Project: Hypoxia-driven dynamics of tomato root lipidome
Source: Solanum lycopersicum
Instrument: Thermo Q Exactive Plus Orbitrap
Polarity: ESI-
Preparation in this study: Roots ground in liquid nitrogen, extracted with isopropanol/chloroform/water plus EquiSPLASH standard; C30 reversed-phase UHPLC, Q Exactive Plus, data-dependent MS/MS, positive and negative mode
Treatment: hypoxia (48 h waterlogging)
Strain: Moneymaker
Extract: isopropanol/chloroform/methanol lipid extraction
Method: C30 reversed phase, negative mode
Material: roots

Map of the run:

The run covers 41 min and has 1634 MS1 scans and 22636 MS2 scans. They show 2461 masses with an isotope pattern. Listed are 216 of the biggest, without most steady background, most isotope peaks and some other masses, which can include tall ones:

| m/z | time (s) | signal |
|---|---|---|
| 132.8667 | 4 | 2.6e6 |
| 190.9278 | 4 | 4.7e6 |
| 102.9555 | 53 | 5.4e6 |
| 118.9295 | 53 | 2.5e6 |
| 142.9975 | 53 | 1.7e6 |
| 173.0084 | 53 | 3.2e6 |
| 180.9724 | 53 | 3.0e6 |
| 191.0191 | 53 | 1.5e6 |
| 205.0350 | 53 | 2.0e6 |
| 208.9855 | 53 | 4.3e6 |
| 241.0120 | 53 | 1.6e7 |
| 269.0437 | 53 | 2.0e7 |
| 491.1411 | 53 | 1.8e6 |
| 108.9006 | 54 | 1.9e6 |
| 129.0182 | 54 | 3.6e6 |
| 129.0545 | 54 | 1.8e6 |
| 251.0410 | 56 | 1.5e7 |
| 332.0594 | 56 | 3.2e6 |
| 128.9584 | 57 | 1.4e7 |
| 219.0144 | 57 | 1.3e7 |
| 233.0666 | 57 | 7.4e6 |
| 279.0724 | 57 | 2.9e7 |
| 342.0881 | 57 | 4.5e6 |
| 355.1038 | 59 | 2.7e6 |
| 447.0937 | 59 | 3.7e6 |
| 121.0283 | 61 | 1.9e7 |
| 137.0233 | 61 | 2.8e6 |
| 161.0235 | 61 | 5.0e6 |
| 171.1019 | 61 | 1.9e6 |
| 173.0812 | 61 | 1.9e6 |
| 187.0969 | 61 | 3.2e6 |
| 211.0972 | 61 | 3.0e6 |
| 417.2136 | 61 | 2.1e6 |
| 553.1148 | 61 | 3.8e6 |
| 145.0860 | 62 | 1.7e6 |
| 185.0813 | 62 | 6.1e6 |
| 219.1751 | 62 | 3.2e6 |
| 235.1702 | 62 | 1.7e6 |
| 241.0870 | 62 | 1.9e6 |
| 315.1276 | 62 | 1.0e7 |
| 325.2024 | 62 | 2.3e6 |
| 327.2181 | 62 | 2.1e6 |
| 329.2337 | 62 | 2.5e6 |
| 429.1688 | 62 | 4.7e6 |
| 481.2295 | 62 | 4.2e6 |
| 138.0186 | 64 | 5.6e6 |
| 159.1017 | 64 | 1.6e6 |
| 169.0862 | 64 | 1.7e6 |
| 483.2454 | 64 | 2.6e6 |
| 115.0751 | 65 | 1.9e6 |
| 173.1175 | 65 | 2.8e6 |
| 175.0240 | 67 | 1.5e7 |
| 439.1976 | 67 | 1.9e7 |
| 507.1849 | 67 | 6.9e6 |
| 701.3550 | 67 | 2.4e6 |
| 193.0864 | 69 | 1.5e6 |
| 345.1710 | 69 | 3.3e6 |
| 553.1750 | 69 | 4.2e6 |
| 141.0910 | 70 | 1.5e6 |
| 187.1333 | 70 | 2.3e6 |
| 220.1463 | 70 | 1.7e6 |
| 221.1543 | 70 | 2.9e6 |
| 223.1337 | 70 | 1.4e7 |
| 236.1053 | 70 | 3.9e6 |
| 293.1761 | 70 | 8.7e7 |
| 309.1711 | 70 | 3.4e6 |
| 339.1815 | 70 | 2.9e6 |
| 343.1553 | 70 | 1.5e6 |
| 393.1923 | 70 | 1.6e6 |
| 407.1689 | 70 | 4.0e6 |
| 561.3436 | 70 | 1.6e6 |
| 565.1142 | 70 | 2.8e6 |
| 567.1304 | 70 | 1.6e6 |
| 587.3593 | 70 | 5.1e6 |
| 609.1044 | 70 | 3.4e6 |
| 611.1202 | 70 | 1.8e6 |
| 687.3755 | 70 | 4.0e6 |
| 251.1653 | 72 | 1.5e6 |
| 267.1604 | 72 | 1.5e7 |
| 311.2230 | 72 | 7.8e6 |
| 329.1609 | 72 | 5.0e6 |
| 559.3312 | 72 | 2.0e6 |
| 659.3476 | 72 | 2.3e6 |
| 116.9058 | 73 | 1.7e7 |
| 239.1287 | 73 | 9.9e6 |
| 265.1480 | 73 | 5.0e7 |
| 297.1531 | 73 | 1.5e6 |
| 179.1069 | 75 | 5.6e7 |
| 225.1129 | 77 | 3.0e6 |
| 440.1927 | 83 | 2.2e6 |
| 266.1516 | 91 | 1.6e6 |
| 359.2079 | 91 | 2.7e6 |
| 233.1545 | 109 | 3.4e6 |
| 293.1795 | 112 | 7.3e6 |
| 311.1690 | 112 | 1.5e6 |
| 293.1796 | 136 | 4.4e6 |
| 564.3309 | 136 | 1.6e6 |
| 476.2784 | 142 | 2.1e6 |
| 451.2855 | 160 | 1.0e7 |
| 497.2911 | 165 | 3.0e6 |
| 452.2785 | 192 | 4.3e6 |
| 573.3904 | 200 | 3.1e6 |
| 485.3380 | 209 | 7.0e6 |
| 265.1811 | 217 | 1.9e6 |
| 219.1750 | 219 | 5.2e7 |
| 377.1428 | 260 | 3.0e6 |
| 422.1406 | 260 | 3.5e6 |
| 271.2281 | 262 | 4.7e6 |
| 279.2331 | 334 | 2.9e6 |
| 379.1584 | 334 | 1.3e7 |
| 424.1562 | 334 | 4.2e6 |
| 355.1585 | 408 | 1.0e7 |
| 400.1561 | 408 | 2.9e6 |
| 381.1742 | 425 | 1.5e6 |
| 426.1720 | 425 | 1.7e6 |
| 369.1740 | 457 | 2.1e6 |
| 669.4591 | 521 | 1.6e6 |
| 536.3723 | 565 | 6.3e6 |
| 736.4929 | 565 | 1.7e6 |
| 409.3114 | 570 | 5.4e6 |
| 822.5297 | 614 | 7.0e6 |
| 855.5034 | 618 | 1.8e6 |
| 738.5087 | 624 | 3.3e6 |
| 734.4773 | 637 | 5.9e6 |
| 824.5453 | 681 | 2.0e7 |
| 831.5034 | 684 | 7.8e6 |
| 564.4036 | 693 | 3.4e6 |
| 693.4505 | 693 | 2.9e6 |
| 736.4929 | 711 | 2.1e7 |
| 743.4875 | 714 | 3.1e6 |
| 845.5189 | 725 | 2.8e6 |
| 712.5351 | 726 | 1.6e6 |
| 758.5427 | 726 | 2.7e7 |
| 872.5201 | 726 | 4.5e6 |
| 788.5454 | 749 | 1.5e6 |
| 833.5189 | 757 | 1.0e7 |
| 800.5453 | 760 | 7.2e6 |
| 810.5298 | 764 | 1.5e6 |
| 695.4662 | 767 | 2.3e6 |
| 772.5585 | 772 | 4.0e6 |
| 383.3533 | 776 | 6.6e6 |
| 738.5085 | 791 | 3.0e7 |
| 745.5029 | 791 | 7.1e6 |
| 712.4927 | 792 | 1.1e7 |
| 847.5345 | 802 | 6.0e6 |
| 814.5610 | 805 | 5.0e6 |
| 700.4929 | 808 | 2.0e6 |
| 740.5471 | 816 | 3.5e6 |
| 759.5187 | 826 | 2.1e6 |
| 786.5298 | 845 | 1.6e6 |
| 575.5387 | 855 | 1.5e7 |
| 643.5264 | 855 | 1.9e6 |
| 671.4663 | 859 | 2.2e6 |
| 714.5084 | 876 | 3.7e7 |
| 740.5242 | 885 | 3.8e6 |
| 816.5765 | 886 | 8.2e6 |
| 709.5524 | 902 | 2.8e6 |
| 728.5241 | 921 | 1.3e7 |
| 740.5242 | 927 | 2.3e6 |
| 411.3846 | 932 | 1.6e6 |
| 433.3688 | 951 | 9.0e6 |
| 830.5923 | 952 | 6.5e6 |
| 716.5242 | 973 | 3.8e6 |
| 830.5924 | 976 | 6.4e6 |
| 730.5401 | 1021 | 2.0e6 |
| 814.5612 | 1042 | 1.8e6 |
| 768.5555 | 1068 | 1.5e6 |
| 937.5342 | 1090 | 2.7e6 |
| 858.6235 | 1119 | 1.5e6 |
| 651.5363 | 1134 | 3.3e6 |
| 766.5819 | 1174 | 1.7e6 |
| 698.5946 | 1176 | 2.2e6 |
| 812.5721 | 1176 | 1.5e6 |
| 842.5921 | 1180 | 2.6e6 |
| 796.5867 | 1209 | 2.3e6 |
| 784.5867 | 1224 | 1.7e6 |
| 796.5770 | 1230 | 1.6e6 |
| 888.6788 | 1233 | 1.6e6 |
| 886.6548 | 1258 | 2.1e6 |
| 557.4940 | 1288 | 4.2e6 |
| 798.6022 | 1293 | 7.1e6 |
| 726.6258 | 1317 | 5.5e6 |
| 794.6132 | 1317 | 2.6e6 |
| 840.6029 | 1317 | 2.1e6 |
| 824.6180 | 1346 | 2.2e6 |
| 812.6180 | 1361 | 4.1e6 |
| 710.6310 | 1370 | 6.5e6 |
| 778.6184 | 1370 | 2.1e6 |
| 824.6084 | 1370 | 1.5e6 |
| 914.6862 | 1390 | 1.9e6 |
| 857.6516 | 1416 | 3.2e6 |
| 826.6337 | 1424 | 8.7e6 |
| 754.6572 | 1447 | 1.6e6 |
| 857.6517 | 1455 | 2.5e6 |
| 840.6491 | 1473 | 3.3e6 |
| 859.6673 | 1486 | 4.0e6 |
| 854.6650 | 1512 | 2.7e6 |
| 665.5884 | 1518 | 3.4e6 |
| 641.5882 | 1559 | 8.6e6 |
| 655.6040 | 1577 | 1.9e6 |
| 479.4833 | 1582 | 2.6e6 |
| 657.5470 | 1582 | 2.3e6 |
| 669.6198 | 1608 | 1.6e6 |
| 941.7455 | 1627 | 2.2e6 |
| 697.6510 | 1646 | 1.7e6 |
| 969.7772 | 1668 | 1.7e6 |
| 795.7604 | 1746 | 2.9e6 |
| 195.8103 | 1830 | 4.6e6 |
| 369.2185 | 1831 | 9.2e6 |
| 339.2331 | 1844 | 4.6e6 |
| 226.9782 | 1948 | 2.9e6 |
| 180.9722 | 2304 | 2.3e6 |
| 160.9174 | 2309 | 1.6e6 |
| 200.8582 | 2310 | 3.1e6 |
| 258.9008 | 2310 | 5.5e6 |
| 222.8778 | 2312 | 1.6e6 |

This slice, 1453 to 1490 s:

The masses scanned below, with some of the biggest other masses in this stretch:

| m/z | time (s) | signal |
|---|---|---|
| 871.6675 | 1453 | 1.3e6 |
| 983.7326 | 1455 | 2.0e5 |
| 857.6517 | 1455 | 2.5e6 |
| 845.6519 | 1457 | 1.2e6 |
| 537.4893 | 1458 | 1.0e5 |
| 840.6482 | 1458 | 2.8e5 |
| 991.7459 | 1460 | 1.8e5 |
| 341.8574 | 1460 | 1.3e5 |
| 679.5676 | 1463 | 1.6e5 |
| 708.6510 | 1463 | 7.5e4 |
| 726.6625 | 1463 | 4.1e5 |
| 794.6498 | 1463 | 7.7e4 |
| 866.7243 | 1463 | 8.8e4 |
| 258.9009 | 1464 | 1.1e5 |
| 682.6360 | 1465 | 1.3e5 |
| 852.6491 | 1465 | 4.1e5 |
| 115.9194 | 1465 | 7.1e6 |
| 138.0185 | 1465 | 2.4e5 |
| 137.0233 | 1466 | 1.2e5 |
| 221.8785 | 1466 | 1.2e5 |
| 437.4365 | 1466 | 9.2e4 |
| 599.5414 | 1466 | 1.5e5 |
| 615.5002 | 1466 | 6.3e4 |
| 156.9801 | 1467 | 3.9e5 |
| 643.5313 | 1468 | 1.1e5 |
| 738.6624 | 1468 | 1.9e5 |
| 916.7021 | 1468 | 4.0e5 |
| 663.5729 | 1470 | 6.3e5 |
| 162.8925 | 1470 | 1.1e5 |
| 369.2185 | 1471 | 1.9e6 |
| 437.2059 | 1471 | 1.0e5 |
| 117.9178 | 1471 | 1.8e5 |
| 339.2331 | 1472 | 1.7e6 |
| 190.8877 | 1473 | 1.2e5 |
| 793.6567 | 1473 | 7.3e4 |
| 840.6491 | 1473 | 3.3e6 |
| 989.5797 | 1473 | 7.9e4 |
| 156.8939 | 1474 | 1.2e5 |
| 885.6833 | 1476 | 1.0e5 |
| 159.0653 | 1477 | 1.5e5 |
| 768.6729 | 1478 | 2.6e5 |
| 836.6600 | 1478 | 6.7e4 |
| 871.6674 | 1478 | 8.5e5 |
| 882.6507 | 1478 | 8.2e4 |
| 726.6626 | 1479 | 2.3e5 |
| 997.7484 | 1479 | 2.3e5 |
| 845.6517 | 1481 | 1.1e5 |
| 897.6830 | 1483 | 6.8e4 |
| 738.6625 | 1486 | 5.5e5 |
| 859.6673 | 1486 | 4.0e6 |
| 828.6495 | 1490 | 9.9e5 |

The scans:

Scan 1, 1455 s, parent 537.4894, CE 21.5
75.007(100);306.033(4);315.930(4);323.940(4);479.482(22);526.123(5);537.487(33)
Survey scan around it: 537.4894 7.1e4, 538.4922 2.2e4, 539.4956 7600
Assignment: Best ion formula, uncertain: C34H65O4-.

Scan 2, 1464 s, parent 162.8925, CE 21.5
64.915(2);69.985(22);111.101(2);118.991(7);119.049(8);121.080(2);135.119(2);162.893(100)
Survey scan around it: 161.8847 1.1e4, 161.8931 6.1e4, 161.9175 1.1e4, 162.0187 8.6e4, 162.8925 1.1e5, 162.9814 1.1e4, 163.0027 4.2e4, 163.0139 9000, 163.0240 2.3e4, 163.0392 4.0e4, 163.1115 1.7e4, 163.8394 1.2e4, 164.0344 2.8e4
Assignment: Reads as inorganic or metal-containing ion. A better scan would help confirm this. Estimated probability 0.78. The spectrum may be mixed.

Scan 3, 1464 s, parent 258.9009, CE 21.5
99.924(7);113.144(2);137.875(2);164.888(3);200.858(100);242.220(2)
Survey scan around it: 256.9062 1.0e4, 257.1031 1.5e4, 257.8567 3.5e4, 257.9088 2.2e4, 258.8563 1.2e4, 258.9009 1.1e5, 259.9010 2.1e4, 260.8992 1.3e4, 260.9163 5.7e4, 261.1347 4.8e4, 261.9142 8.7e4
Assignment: Reads as inorganic or metal-containing ion. A better scan would help confirm this. Estimated probability 0.78.

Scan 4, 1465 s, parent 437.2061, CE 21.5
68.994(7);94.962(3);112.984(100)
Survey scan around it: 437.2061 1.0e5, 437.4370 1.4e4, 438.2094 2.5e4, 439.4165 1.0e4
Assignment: Best ion formula, uncertain: C23H30N2NaO5-. Another ion of the same compound would help confirm this.

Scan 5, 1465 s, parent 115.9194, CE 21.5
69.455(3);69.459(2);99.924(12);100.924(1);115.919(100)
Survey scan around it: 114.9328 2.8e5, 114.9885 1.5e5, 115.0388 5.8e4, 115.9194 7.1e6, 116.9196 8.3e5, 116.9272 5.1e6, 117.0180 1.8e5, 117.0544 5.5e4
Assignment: Reads as inorganic or metal-containing ion. A better scan would help confirm this. Estimated probability 0.78.

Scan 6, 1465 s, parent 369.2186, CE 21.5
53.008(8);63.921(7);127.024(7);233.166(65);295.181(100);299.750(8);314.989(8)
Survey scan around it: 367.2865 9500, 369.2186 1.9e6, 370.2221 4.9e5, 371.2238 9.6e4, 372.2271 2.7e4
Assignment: Best ion formula, uncertain: C22H29N2O3-. Estimated probability 0.74.
Annotated peaks:
m/z 233.166 C14H21N2O-
m/z 295.181 C19H23N2O- loss of C3H6O2

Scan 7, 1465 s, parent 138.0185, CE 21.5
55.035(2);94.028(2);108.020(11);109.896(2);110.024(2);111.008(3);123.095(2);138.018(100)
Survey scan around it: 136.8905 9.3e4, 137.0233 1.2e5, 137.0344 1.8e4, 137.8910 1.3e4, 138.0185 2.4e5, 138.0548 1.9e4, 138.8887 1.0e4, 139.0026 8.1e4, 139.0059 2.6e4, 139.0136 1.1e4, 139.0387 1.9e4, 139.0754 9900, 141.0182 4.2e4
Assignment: Reads as inorganic or metal-containing ion. A better scan would help confirm this. Estimated probability 0.77.

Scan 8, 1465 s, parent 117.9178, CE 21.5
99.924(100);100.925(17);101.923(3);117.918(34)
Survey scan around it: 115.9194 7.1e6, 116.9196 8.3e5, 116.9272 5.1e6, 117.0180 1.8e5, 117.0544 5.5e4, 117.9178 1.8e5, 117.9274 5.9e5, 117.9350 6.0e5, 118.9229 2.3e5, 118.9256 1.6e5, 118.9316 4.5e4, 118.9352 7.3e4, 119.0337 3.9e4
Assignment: Reads as inorganic or metal-containing ion. A better scan would help confirm this. Estimated probability 0.77. The spectrum may be mixed.

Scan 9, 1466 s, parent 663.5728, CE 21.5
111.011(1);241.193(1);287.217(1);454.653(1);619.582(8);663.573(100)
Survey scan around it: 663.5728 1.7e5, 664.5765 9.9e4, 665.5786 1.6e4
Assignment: Precursor loses CO2 to 619.582. Formula candidates: C45H75O3- 0.52. If right, neutral C45H76O3, [M-H]-.

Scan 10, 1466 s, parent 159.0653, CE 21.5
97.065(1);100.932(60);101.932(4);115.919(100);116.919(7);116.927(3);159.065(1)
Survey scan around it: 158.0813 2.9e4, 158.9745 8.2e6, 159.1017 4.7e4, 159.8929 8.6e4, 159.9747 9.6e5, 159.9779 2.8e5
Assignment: Reads as inorganic or metal-containing ion. Estimated probability 0.80. The spectrum may be mixed.

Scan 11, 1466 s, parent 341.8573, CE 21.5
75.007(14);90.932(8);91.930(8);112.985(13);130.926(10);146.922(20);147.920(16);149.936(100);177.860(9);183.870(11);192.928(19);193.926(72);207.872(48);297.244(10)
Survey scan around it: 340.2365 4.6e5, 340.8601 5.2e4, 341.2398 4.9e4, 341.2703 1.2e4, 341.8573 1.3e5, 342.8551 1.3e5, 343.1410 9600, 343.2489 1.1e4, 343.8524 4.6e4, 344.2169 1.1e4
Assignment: Reads as inorganic or metal-containing ion. Estimated probability 0.80.

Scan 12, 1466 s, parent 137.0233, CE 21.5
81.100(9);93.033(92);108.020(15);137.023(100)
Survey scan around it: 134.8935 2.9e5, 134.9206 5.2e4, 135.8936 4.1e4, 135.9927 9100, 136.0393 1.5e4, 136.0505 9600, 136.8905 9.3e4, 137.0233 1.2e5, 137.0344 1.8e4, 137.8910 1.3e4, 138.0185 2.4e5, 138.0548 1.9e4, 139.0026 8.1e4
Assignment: Reads as inorganic or metal-containing ion. A better scan would help confirm this. Estimated probability 0.78.

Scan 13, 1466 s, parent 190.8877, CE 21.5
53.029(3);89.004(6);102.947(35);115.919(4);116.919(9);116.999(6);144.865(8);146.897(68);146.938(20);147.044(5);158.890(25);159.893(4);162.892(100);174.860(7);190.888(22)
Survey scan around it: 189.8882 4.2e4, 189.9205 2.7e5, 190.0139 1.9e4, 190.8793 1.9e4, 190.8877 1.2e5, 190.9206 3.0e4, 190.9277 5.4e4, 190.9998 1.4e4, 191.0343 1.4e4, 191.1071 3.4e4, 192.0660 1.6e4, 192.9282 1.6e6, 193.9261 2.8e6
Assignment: Reads as inorganic or metal-containing ion. Estimated probability 0.80. The spectrum may be mixed.

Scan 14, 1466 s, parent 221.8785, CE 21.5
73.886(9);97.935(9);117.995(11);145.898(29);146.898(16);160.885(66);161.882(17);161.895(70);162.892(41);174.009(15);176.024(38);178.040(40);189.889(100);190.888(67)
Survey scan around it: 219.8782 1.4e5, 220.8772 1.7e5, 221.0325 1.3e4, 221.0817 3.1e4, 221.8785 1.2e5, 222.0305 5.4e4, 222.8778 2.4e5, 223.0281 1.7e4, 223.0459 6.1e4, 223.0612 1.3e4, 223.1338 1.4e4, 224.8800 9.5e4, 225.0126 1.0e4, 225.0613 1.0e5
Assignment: Reads as inorganic or metal-containing ion. Estimated probability 0.80.

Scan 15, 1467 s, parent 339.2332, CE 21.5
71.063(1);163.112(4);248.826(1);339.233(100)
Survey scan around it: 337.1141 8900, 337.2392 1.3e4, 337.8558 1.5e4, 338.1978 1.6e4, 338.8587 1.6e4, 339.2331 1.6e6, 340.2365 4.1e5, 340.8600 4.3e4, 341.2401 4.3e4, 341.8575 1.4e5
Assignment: Best ion formula, uncertain: C23H31O2-.

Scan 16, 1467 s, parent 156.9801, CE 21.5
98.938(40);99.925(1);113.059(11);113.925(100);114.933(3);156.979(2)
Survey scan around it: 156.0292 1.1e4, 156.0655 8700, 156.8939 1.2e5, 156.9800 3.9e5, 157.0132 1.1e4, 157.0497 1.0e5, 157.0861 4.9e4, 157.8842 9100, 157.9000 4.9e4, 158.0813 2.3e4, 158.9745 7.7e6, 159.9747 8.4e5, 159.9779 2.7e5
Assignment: Reads as inorganic or metal-containing ion. Estimated probability 0.80.

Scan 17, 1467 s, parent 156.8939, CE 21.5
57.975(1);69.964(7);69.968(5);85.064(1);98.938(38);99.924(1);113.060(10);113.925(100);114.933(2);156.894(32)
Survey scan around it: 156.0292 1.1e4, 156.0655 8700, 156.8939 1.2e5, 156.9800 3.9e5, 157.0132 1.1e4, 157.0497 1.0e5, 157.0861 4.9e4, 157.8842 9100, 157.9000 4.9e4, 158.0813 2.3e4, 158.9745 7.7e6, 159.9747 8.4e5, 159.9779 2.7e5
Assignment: Reads as inorganic or metal-containing ion. Estimated probability 0.80. The spectrum may be mixed.

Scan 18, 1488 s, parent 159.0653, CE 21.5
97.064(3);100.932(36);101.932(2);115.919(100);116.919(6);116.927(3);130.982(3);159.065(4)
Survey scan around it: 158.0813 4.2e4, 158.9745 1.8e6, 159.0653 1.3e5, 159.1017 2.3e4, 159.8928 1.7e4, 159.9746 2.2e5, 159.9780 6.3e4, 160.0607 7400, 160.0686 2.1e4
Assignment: Reads as inorganic or metal-containing ion. Estimated probability 0.80. The spectrum may be mixed.

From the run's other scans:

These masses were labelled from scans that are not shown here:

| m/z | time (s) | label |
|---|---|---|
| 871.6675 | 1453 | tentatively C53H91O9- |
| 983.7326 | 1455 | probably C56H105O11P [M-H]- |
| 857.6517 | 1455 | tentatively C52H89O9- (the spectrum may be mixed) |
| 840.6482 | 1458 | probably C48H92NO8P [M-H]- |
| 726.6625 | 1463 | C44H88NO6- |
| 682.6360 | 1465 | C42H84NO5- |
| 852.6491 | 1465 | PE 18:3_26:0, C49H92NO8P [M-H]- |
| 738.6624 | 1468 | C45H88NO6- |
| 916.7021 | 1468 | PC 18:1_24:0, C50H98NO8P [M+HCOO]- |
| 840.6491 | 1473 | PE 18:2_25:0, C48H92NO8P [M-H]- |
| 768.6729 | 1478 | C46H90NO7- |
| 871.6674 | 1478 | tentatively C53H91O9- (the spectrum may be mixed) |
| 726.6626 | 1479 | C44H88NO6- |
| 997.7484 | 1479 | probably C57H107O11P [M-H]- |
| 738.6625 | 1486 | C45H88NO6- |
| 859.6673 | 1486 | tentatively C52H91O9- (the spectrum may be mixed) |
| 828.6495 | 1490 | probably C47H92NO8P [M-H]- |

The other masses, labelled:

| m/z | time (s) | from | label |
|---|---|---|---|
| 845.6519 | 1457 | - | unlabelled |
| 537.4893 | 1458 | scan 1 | tentatively C34H65O4- |
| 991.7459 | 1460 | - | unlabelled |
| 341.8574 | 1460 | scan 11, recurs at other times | probably an inorganic or metal-containing ion (perhaps background, or a peak's tail) |
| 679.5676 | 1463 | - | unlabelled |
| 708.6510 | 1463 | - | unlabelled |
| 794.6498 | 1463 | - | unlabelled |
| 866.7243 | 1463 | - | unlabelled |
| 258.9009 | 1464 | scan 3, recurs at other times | probably an inorganic or metal-containing ion (perhaps background, or a peak's tail) |
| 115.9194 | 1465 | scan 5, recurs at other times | probably an inorganic or metal-containing ion (perhaps background, or a peak's tail) |
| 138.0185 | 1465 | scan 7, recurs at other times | probably an inorganic or metal-containing ion (perhaps background, or a peak's tail) |
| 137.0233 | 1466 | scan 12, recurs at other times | probably an inorganic or metal-containing ion (perhaps background, or a peak's tail) |
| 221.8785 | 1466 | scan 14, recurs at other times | probably an inorganic or metal-containing ion (perhaps background, or a peak's tail) |
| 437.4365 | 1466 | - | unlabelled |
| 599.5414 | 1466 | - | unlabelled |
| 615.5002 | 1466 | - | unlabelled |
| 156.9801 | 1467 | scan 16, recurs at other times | probably an inorganic or metal-containing ion (perhaps background, or a peak's tail) |
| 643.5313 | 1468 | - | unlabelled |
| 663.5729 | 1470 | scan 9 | unlabelled |
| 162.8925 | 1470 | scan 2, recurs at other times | probably an inorganic or metal-containing ion (perhaps background, or a peak's tail) |
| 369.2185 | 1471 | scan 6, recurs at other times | tentatively C22H29N2O3- (perhaps background, or a peak's tail) |
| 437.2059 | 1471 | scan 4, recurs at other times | tentatively C23H30N2NaO5- (perhaps background, or a peak's tail) |
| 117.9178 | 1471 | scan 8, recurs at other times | probably an inorganic or metal-containing ion (perhaps background, or a peak's tail) |
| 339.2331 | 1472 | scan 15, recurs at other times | tentatively C23H31O2- (perhaps background, or a peak's tail) |
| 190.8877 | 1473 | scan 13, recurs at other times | probably an inorganic or metal-containing ion (perhaps background, or a peak's tail) |
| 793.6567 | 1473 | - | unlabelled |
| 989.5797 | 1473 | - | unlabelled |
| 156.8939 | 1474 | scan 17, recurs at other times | probably an inorganic or metal-containing ion (perhaps background, or a peak's tail) |
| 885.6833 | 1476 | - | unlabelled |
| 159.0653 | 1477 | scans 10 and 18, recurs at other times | probably an inorganic or metal-containing ion (perhaps background, or a peak's tail) |
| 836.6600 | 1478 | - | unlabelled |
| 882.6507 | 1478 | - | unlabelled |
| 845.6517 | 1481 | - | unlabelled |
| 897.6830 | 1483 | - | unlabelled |